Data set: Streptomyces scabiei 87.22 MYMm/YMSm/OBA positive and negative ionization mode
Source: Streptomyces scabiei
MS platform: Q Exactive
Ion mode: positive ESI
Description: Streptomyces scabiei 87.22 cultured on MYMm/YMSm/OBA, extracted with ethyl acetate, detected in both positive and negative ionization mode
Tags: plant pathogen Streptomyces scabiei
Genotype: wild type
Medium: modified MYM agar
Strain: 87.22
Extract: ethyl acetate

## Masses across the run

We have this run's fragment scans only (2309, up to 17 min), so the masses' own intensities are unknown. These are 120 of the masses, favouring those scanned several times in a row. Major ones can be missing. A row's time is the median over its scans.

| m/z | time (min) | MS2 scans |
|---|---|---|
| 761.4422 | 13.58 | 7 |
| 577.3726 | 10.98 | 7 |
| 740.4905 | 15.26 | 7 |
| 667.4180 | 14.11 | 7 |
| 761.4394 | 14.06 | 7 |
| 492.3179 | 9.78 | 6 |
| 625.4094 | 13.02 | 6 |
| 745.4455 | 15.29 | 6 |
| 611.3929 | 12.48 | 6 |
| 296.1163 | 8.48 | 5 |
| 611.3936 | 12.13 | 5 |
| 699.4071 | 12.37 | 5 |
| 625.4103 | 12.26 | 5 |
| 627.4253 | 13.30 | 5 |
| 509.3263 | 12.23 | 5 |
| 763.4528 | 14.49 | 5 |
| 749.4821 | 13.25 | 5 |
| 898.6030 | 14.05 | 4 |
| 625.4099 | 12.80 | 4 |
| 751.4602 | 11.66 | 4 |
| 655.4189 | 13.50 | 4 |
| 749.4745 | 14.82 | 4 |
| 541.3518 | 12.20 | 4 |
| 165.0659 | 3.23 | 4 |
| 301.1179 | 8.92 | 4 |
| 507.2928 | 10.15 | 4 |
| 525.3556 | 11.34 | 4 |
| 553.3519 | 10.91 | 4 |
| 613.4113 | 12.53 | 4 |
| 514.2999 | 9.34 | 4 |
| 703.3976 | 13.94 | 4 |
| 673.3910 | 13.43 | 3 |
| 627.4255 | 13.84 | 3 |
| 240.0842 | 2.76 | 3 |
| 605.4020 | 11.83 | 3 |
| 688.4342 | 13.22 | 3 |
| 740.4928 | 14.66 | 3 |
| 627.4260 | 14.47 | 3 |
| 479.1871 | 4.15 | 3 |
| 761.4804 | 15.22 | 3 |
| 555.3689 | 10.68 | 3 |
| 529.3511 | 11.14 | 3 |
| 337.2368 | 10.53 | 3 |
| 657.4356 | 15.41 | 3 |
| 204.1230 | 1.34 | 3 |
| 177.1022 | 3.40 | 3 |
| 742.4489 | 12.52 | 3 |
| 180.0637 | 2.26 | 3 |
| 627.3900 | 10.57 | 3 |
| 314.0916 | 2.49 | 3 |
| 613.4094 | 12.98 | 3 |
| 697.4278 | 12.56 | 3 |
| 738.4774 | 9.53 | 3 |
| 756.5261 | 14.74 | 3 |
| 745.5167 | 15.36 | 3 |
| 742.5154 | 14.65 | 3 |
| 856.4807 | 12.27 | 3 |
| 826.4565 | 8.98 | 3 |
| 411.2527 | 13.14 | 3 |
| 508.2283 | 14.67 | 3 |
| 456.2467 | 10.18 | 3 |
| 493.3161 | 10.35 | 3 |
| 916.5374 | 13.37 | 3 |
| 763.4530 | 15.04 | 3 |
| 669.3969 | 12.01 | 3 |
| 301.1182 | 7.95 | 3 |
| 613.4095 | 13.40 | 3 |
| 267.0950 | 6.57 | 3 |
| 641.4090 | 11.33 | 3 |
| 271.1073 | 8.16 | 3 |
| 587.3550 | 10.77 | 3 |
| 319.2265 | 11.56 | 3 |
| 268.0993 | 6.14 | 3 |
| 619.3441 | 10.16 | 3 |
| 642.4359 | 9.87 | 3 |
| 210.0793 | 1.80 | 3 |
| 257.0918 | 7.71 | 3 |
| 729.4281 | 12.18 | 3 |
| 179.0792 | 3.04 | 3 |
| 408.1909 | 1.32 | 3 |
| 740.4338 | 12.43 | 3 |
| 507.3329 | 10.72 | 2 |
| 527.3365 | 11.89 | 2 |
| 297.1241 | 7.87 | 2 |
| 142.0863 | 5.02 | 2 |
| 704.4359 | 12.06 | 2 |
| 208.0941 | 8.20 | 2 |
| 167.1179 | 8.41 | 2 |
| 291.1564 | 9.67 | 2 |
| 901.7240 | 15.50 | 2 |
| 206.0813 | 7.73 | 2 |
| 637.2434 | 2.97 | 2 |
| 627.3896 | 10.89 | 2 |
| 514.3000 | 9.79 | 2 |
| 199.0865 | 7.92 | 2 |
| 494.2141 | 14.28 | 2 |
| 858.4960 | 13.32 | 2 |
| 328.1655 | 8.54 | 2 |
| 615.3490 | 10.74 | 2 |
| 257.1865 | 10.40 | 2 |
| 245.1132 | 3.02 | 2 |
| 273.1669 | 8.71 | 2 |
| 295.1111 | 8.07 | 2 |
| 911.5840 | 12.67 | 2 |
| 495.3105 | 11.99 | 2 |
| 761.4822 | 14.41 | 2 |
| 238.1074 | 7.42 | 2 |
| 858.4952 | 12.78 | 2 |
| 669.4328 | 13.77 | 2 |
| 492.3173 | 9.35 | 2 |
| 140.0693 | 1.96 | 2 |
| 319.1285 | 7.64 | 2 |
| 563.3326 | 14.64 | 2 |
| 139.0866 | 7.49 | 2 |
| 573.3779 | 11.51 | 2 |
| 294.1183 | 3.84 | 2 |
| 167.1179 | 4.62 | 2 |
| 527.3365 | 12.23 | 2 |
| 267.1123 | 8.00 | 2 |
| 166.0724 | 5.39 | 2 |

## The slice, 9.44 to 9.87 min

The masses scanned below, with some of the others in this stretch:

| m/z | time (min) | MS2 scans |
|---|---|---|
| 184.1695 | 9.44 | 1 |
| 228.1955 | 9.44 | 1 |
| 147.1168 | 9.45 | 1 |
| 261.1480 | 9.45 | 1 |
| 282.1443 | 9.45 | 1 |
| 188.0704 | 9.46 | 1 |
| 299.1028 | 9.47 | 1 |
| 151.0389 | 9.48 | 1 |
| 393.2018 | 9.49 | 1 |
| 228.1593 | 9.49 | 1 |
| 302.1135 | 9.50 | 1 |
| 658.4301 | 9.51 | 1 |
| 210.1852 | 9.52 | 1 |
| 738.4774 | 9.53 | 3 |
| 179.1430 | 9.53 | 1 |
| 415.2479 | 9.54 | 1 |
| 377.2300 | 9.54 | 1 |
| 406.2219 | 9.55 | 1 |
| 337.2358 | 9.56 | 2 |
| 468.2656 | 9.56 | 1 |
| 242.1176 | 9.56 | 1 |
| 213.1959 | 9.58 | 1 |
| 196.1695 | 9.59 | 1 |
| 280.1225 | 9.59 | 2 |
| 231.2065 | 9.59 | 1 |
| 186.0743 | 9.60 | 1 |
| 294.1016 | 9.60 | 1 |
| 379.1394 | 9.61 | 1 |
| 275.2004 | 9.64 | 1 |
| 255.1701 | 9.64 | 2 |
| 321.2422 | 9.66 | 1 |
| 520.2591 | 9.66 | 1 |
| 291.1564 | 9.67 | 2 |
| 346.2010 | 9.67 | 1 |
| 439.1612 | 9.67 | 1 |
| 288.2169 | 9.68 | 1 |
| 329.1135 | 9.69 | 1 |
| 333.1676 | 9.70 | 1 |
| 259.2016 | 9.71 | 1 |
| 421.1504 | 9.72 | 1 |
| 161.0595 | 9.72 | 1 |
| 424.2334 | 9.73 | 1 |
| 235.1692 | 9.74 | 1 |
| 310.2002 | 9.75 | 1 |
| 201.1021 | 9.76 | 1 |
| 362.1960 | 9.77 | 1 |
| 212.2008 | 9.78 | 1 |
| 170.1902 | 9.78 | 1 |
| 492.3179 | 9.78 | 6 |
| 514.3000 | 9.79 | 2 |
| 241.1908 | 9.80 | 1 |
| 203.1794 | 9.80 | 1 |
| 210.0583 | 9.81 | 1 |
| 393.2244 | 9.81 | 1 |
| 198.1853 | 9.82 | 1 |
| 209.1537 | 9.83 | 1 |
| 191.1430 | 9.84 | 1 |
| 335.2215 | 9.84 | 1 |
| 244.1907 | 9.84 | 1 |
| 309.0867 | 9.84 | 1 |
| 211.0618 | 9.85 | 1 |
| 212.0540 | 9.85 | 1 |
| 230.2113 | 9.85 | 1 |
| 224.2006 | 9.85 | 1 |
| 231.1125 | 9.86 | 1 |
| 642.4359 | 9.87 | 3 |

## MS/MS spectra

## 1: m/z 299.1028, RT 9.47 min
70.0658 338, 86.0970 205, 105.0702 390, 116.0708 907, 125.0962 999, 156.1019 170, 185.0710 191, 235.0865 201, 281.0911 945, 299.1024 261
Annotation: Likely formula C16H14N2O4 ([M+H]+, ion C16H15N2O4+).

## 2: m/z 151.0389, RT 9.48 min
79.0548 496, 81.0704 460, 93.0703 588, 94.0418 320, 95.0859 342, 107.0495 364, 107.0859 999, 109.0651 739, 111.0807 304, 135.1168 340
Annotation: Ion formula probably C8H7O3+. Much of the strong signal is not assigned to this ion.

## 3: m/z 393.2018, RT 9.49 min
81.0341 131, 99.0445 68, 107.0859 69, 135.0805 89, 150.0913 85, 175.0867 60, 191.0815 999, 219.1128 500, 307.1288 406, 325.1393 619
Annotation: Likely formula C20H28N2O6 ([M+H]+, ion C20H29N2O6+). Likely class: Diazanaphthalenes.
Possible structures for C20H28N2O6 [M+H]+ (probability):
  CC(C)=CCn1c(=O)c(=O)n(CC(O)C(O)C(O)CO)c2cc(C)c(C)cc21: 45%
  Hunanamycin A, Cc1cc2c3c(c1C)C(C)(C)CCn3c(=O)c(=O)n2CC(O)C(O)C(O)CO: 26%
  not listed: 29%
Assigned peaks:
  81.0341 C5H5O+
  99.0445 C5H7O2+
  107.0859 C8H11+
  135.0805 C9H11O+
  150.0913 C9H12NO+
  175.0867 C10H11N2O+
  191.0815 C10H11N2O2+
  219.1128 C12H15N2O2+
  307.1288 C15H19N2O5+ loss of C5H10O
  325.1393 C15H21N2O6+ loss of C5H8

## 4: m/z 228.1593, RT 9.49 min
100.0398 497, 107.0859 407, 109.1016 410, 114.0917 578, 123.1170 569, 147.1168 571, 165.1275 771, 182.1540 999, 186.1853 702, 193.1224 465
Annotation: The ion is C12H22NO3+.
Assigned peaks:
  100.0398 C4H6NO2+
  107.0859 C8H11+
  109.1016 C8H13+
  114.0917 C6H12NO+
  123.1170 C9H15+
  147.1168 C11H15+
  165.1275 C11H17O+ loss of CH5NO2
  182.1540 C11H20NO+ loss of CH2O2
  193.1224 C12H17O2+ loss of H2O + NH3

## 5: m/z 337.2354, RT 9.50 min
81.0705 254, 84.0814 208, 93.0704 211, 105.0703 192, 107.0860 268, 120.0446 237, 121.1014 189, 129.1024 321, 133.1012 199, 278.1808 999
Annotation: Low-mass fragments fit 133.1012 C10H13+, 129.1024 C6H13N2O+, 121.1014 C9H13+, 107.0860 C8H11+, 105.0703 C8H9+, 93.0704 C7H9+, 84.0814 C5H10N+.

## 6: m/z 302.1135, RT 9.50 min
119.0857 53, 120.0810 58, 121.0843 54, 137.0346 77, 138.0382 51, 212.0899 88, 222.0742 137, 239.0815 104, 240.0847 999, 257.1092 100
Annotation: Low-mass fragments fit 120.0810 C8H10N+, 119.0857 C9H11+.

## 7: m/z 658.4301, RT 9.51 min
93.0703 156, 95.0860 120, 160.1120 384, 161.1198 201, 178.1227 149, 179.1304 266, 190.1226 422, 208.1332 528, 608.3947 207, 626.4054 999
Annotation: Losses from the precursor: CH4O to 626.4054. Low-mass fragments fit 160.1120 C11H14N+, 95.0860 C7H11+, 93.0703 C7H9+. Tentative formulas, best first: C38H60NO8+ 0.25.

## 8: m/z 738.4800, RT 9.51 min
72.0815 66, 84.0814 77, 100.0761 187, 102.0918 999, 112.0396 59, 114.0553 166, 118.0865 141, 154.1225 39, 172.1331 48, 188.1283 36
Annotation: Low-mass fragments fit 118.0865 C5H12NO2+, 114.0553 C5H8NO2+, 112.0396 C5H6NO2+, 102.0918 C5H12NO+, 100.0761 C5H10NO+, 84.0814 C5H10N+. Tentative formulas, best first: C40H68NO11+ 0.19.

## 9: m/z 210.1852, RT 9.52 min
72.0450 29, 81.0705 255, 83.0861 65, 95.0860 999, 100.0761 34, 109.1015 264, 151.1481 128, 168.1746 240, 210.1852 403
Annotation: The ion is C13H24NO+.
Assigned peaks:
  81.0705 C6H9+
  83.0861 C6H11+
  95.0860 C7H11+
  109.1015 C8H13+
  151.1481 C11H19+ loss of C2H5NO
  168.1746 C11H22N+ loss of C2H2O
  210.1852 precursor

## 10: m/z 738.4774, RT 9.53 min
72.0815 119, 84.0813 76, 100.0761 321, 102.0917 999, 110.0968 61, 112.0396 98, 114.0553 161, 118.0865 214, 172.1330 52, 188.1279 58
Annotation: Low-mass fragments fit 172.1330 C9H18NO2+, 118.0865 C5H12NO2+, 114.0553 C5H8NO2+, 112.0396 C5H6NO2+, 110.0968 C7H12N+, 102.0917 C5H12NO+, 100.0761 C5H10NO+, 84.0813 C5H10N+. Tentative formulas, best first: C40H68NO11+ 0.41.

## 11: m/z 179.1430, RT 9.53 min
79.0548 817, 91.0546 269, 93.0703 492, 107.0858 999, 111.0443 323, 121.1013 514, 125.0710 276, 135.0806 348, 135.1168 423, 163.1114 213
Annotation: The ion is C12H19O+.
Assigned peaks:
  79.0548 C6H7+
  91.0546 C7H7+ loss of C5H12O
  93.0703 C7H9+ loss of C5H10O
  107.0858 C8H11+ loss of C4H8O
  121.1013 C9H13+ loss of C3H6O
  135.0806 C9H11O+ loss of C3H8
  135.1168 C10H15+ loss of C2H4O
  163.1114 C11H15O+ loss of CH4

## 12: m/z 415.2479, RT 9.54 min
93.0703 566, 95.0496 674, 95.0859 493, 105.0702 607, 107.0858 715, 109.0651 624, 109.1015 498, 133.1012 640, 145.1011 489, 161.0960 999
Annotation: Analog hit: Atranone B | COC1=C(C(C)C)C2CC=C(C)C3OC(C)(O)C4C(=O)OC(=C(C)CCC2(C)OC1=O)C34 | [M+H]+ | delta -31.9898 | -O2. Formula C25H34O5, [M+H]+. The link is tentative.
Assigned peaks:
  93.0703 C7H9+
  95.0496 C6H7O+
  95.0859 C7H11+
  105.0702 C8H9+
  107.0858 C8H11+
  109.0651 C7H9O+
  109.1015 C8H13+
  133.1012 C10H13+
  145.1011 C11H13+
  161.0960 C11H13O+

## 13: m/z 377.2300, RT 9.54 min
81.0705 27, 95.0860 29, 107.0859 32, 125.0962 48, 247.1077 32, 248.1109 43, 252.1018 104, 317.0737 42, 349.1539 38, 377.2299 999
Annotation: Low-mass fragments fit 125.0962 C8H13O+, 107.0859 C8H11+, 95.0860 C7H11+, 81.0705 C6H9+.

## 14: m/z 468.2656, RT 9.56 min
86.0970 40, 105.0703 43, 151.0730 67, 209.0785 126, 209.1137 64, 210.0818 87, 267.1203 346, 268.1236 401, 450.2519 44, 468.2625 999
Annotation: Low-mass fragments fit 105.0703 C8H9+, 86.0970 C5H12N+.

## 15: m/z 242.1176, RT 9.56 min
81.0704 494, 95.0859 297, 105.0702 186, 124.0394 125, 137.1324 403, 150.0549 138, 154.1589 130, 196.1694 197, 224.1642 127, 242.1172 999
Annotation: Likely formula C15H15NO2 ([M+H]+, ion C15H16NO2+).
Assigned peaks:
  81.0704 C6H9+
  95.0859 C7H11+
  105.0702 C8H9+
  124.0394 C6H6NO2+
  150.0549 C8H8NO2+ loss of C7H8
  242.1172 precursor

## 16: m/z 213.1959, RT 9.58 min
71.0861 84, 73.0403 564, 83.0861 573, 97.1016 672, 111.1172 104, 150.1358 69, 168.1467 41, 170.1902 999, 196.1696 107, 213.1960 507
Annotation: Level 3: related to the [M+H]+ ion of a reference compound, CCCC1CCC2C(CCC(O)C2C)N1, with +N -CH (+0.9952 Da). Ion C12H25N2O+, neutral C12H24N2O. The formula is firmer than the structure.
Assigned peaks:
  71.0861 C5H11+
  73.0403 C2H5N2O+
  83.0861 C6H11+
  97.1016 C7H13+
  111.1172 C8H15+
  170.1902 C11H24N+ loss of HNCO
  213.1960 precursor

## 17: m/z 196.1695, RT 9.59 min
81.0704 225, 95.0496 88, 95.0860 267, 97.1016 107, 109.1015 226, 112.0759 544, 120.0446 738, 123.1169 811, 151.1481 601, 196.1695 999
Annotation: Appears at about the same time as scan 16, and the two masses fit one molecule, C12H24N2O, as [M+H]+ there and [M+H-NH3]+ here. So this ion is probably C12H22NO+.
Assigned peaks:
  81.0704 C6H9+
  95.0496 C6H7O+
  95.0860 C7H11+
  97.1016 C7H13+ loss of C5H9NO
  109.1015 C8H13+ loss of C4H9NO
  112.0759 C6H10NO+ loss of C6H12
  123.1169 C9H15+ loss of C3H7NO
  151.1481 C11H19+ loss of CH3NO
  196.1695 precursor

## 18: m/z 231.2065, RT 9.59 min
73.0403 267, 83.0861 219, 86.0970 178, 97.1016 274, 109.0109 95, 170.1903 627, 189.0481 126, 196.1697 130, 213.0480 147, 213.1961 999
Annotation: Likely formula C12H26N2O2 ([M+H]+, ion C12H27N2O2+).
Possible structures for C12H26N2O2 [M+H]+ (probability):
  NC(=O)NCCCCCCCCCCCO (in silico): 18%
  not listed: 82%
Assigned peaks:
  73.0403 C2H5N2O+
  83.0861 C6H11+
  86.0970 C5H12N+
  97.1016 C7H13+
  170.1903 C11H24N+ loss of CH3NO2
  196.1697 C12H22NO+ loss of H2O + NH3
  213.1961 C12H25N2O+ loss of H2O

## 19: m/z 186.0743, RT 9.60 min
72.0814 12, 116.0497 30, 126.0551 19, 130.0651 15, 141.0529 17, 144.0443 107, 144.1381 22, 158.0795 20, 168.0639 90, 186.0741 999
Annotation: Losses from the precursor: H2O to 168.0639, CO to 158.0795, CH3NO to 141.0529. Low-mass fragments fit 126.0551 C6H8NO2+.

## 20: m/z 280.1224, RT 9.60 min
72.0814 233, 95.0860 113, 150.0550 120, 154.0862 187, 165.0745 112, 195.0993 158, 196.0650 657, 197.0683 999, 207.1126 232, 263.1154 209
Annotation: Ion formula probably C12H18N5OS+. This spectrum alone may not be enough to confirm it.

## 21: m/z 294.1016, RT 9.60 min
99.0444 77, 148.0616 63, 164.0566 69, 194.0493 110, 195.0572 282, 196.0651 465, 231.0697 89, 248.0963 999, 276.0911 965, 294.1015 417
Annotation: Likely formula C12H15N5O2S ([M+H]+, ion C12H16N5O2S+).
Possible structures for C12H15N5O2S [M+H]+ (probability):
  CSc1nc(NCC=C(C)C(=O)O)c2ncn(C)c2n1 (in silico): 15%
  not listed: 85%
Assigned peaks:
  99.0444 C5H7O2+
  148.0616 C6H6N5+
  164.0566 C6H6N5O+
  194.0493 C7H8N5S+
  195.0572 C7H9N5S+•
  196.0651 C7H10N5S+ loss of C5H6O2
  231.0697 C11H11N4S+ loss of CH5NO2
  248.0963 C11H14N5S+ loss of CH2O2
  276.0911 C12H14N5OS+ loss of H2O
  294.1015 precursor

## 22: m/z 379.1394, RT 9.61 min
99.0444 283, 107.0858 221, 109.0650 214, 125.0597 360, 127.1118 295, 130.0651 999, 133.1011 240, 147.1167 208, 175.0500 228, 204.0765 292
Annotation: Low-mass fragments fit 147.1167 C11H15+, 133.1011 C10H13+, 130.0651 C9H8N+, 127.1118 C8H15O+, 125.0597 C7H9O2+, 109.0650 C7H9O+, 107.0858 C8H11+, 99.0444 C5H7O2+.

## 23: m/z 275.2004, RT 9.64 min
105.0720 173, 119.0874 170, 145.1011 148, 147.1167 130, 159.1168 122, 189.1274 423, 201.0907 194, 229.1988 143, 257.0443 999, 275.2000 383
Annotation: Ion formula probably C18H27O2+. Much of the strong signal is not assigned to this ion.

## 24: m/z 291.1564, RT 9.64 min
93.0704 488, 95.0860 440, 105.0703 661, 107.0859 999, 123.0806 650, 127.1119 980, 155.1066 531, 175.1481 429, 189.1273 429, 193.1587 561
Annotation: Low-mass fragments fit 155.1066 C9H15O2+, 127.1119 C8H15O+, 123.0806 C8H11O+, 107.0859 C8H11+, 105.0703 C8H9+, 95.0860 C7H11+, 93.0704 C7H9+.

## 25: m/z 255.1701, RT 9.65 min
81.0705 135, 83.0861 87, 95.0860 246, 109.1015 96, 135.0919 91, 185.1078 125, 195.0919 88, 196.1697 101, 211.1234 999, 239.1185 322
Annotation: Ion formula probably C13H23N2O3+. This ion alone may not settle the call. Much of the strong signal is not assigned to this ion.

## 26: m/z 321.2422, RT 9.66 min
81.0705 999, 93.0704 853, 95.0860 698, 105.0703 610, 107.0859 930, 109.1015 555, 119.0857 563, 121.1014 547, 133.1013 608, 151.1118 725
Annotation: Likely formula C20H32O3 ([M+H]+, ion C20H33O3+).
Assigned peaks:
  81.0705 C6H9+
  93.0704 C7H9+
  95.0860 C7H11+
  105.0703 C8H9+
  107.0859 C8H11+
  109.1015 C8H13+
  119.0857 C9H11+
  121.1014 C9H13+
  133.1013 C10H13+
  151.1118 C10H15O+

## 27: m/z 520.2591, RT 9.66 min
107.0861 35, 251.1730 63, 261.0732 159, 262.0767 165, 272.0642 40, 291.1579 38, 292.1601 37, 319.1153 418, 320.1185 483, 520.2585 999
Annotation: Low-mass fragments fit 107.0861 C8H11+.

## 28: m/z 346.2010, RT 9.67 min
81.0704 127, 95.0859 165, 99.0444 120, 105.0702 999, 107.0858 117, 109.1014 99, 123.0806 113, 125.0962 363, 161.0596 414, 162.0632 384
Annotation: Ion formula probably C20H28NO4+.
Assigned peaks:
  81.0704 C6H9+
  95.0859 C7H11+
  99.0444 C5H7O2+
  105.0702 C8H9+
  107.0858 C8H11+
  109.1014 C8H13+
  123.0806 C8H11O+
  125.0962 C8H13O+
  161.0596 C10H9O2+

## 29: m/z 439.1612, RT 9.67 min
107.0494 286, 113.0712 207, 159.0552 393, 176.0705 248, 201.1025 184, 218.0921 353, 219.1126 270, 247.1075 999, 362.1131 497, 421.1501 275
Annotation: Tentatively O-thaxtomin A, CN1C(=O)C(O)(Cc2ccccc2O)N(C)C(=O)C1Cc1c[nH]c2cccc([N+](=O)[O-])c12 or a related isomer (C22H22N4O6, [M+H]+). Likely class: Carboxylic acids and derivatives.
Assigned peaks:
  107.0494 C7H7O+
  113.0712 C5H9N2O+
  159.0552 C9H7N2O+
  176.0705 C10H10NO2+
  201.1025 C12H13N2O+
  218.0921 C11H12N3O2+
  219.1126 C12H15N2O2+
  247.1075 C13H15N2O3+
  362.1131 C20H16N3O4+ loss of C2H7NO2
  421.1501 C22H21N4O5+ loss of H2O

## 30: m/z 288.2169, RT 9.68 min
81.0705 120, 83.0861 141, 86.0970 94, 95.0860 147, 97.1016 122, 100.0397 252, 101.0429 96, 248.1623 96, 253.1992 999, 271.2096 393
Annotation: Ion formula probably C15H30NO4+. Much of the strong signal is not assigned to this ion.

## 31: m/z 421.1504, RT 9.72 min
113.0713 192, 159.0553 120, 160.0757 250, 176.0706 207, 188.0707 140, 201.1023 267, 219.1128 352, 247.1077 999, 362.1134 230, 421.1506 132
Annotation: Comes out with scan 29, and together they fit one molecule, C22H22N4O6, as [M+H]+ there and [M+H-H2O]+ here. So this ion is probably C22H21N4O5+.
Assigned peaks:
  113.0713 C5H9N2O+
  159.0553 C9H7N2O+
  160.0757 C10H10NO+
  176.0706 C10H10NO2+
  188.0707 C11H10NO2+
  201.1023 C12H13N2O+
  219.1128 C12H15N2O2+
  247.1077 C13H15N2O3+
  362.1134 C20H16N3O4+ loss of C2H5NO
  421.1506 precursor

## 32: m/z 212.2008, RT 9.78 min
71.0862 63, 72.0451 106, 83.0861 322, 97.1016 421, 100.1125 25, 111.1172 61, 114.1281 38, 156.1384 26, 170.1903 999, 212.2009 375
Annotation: Likely formula C13H25NO ([M+H]+, ion C13H26NO+).
Possible structures for C13H25NO [M+H]+ (probability):
  N-undec-10-enylacetamide, C=CCCCCCCCCCNC(C)=O: 36%
  not listed: 64%
Assigned peaks:
  71.0862 C5H11+
  72.0451 C3H6NO+
  83.0861 C6H11+
  97.1016 C7H13+
  111.1172 C8H15+
  170.1903 C11H24N+ loss of C2H2O
  212.2009 precursor

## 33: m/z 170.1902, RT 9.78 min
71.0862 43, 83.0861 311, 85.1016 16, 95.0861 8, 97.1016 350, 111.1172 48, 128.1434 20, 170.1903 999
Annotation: The ion is C11H24N+.
Assigned peaks:
  71.0862 C5H11+ loss of C6H13N
  83.0861 C6H11+ loss of C5H13N
  85.1016 C6H13+ loss of C5H11N
  97.1016 C7H13+ loss of C4H11N
  111.1172 C8H15+ loss of C3H9N
  128.1434 C8H18N+ loss of C3H6
  170.1903 precursor

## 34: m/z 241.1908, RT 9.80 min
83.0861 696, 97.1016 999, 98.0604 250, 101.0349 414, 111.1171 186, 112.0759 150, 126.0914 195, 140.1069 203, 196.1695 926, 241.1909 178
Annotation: Ion formula probably C13H25N2O2+. Likely class: Carboxylic acids and derivatives.
Assigned peaks:
  83.0861 C6H11+
  97.1016 C7H13+
  98.0604 C5H8NO+
  101.0349 C3H5N2O2+
  111.1171 C8H15+
  112.0759 C6H10NO+
  126.0914 C7H12NO+
  140.1069 C8H14NO+
  196.1695 C12H22NO+ loss of CH3NO
  241.1909 precursor

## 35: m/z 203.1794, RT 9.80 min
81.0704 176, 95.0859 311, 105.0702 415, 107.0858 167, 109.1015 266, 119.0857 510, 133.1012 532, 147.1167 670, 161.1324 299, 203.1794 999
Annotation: The ion is C15H23+.
Assigned peaks:
  81.0704 C6H9+
  95.0859 C7H11+
  105.0702 C8H9+ loss of C7H14
  107.0858 C8H11+ loss of C7H12
  109.1015 C8H13+ loss of C7H10
  119.0857 C9H11+ loss of C6H12
  133.1012 C10H13+ loss of C5H10
  147.1167 C11H15+ loss of C4H8
  161.1324 C12H17+ loss of C3H6
  203.1794 precursor

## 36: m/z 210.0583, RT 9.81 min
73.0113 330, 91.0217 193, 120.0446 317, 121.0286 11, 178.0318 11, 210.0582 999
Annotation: Aerugine, C10H11NO2S, [M+H]+, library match (level 2). SMILES OCC1CSC(c2ccccc2O)=N1. Belongs to Benzenoids / Phenols.
Assigned peaks:
  73.0113 C3H5S+
  91.0217 C3H7OS+
  120.0446 C7H6NO+ loss of C3H6OS
  121.0286 C7H5O2+ loss of C3H7NS
  178.0318 C9H8NOS+ loss of CH4O
  210.0582 precursor

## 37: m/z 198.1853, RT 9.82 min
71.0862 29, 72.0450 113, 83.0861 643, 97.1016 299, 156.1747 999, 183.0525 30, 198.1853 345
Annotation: The ion is C12H24NO+.
Assigned peaks:
  72.0450 C3H6NO+
  83.0861 C6H11+
  97.1016 C7H13+
  156.1747 C10H22N+ loss of C2H2O
  198.1853 precursor

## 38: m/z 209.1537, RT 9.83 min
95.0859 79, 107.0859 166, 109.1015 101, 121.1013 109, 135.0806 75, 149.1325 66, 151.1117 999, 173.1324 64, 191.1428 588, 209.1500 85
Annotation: The ion is C13H21O2+.
Assigned peaks:
  95.0859 C7H11+
  107.0859 C8H11+
  109.1015 C8H13+
  121.1013 C9H13+ loss of C4H8O2
  135.0806 C9H11O+ loss of C4H10O
  149.1325 C11H17+ loss of C2H4O2
  151.1117 C10H15O+ loss of C3H6O
  173.1324 C13H17+ loss of 2 H2O
  191.1428 C13H19O+ loss of H2O

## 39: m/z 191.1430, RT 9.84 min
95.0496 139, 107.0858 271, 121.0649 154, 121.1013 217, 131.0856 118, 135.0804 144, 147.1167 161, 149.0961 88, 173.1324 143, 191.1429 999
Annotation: The ion is C13H19O+.
Assigned peaks:
  95.0496 C6H7O+ loss of C7H12
  107.0858 C8H11+ loss of C5H8O
  121.0649 C8H9O+ loss of C5H10
  121.1013 C9H13+ loss of C4H6O
  131.0856 C10H11+ loss of C3H8O
  135.0804 C9H11O+ loss of C4H8
  147.1167 C11H15+ loss of C2H4O
  149.0961 C10H13O+ loss of C3H6
  173.1324 C13H17+ loss of H2O
  191.1429 precursor

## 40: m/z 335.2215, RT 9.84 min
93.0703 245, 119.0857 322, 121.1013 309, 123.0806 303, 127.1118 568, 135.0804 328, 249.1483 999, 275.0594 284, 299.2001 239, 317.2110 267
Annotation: The ion is C20H31O4+.
Assigned peaks:
  93.0703 C7H9+
  119.0857 C9H11+
  121.1013 C9H13+
  123.0806 C8H11O+
  127.1118 C8H15O+
  135.0804 C9H11O+
  249.1483 C15H21O3+ loss of C5H10O
  299.2001 C20H27O2+ loss of 2 H2O
  317.2110 C20H29O3+ loss of H2O

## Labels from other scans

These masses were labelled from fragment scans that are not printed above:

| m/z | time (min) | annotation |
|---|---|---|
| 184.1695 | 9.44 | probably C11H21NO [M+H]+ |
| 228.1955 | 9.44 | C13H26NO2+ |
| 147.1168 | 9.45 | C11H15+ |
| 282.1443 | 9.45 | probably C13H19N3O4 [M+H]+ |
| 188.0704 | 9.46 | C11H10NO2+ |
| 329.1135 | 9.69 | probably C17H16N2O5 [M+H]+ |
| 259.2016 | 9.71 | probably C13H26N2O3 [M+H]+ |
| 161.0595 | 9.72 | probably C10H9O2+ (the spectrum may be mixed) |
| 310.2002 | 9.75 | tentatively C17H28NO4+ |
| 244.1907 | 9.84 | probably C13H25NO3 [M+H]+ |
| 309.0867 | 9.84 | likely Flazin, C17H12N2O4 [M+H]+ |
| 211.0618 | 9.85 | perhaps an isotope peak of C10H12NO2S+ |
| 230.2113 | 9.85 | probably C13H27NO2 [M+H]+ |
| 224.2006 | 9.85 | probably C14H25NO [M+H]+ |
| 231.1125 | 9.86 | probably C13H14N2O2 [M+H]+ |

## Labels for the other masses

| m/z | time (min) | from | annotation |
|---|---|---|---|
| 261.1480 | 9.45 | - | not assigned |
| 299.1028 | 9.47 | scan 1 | probably C16H14N2O4 [M+H]+ |
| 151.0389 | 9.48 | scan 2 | tentatively C8H7O3+ (the spectrum may be mixed) |
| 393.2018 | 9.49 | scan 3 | probably C20H28N2O6 [M+H]+ |
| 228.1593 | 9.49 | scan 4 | C12H22NO3+ |
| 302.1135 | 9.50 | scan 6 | not assigned |
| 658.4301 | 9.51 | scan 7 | not assigned |
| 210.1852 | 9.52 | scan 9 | C13H24NO+ |
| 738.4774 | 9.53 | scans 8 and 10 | not assigned |
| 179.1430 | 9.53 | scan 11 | C12H19O+ |
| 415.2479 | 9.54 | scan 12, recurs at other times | probably C25H34O5 [M+H]+ (perhaps background, or a peak's tail) |
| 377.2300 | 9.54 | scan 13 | not assigned |
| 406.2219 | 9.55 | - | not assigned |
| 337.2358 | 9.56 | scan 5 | not assigned |
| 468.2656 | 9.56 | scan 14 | not assigned |
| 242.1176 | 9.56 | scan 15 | probably C15H15NO2 [M+H]+ |
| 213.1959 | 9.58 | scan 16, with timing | probably [M+H-H2O]+ of the molecule that gives 231.2065 (C12H26N2O2) |
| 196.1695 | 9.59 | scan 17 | C12H22NO+ |
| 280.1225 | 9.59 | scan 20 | tentatively C12H18N5OS+ |
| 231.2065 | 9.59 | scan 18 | probably C12H26N2O2 [M+H]+ |
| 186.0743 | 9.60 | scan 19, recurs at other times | not assigned (perhaps background, or a peak's tail) |
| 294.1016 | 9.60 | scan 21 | probably C12H15N5O2S [M+H]+ |
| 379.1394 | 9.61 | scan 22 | not assigned |
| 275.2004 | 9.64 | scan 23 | tentatively C18H27O2+ (the spectrum may be mixed) |
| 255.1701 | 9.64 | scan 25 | tentatively C13H23N2O3+ (the spectrum may be mixed) |
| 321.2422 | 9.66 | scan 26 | probably C20H32O3 [M+H]+ |
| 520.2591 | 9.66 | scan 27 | not assigned |
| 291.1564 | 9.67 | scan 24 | not assigned |
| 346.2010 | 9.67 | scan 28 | tentatively C20H28NO4+ |
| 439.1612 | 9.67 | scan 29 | tentatively O-thaxtomin A or an isomer, C22H22N4O6 [M+H]+ |
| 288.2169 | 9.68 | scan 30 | tentatively C15H30NO4+ (the spectrum may be mixed) |
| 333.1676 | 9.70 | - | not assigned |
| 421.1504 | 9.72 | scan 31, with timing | probably [M+H-H2O]+ of the molecule that gives 439.1612 (tentatively O-thaxtomin A or an isomer) |
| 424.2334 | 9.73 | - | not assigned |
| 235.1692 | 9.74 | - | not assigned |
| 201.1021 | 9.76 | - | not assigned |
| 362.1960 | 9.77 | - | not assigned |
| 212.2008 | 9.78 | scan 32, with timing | probably [M+H-H2O]+ of the molecule that gives 230.2113 (C13H27NO2) |
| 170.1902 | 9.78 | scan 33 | C11H24N+ |
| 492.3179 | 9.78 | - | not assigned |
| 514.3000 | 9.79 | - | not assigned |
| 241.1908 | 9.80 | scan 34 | tentatively C13H25N2O2+ |
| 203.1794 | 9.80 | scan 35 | C15H23+ |
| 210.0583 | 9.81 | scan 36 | putatively Aerugine, C10H11NO2S [M+H]+ |
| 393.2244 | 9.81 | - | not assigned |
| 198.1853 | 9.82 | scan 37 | C12H24NO+ |
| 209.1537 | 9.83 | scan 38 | C13H21O2+ |
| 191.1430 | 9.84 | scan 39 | C13H19O+ |
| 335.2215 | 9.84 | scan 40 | C20H31O4+ |
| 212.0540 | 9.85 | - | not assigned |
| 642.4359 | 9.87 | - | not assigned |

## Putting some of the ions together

- At 9.59 min, 2 masses probably come from one molecule, C12H26N2O2: 231.2065 [M+H]+ and 213.1959 [M+H-H2O]+.
- At 9.67 min, 2 masses probably come from one molecule, tentatively O-thaxtomin A or an isomer (C22H22N4O6): 439.1612 [M+H]+ and 421.1504 [M+H-H2O]+.
- At 9.85 min, 2 masses probably come from one molecule, C13H27NO2: 230.2113 [M+H]+ and 212.2008 [M+H-H2O]+.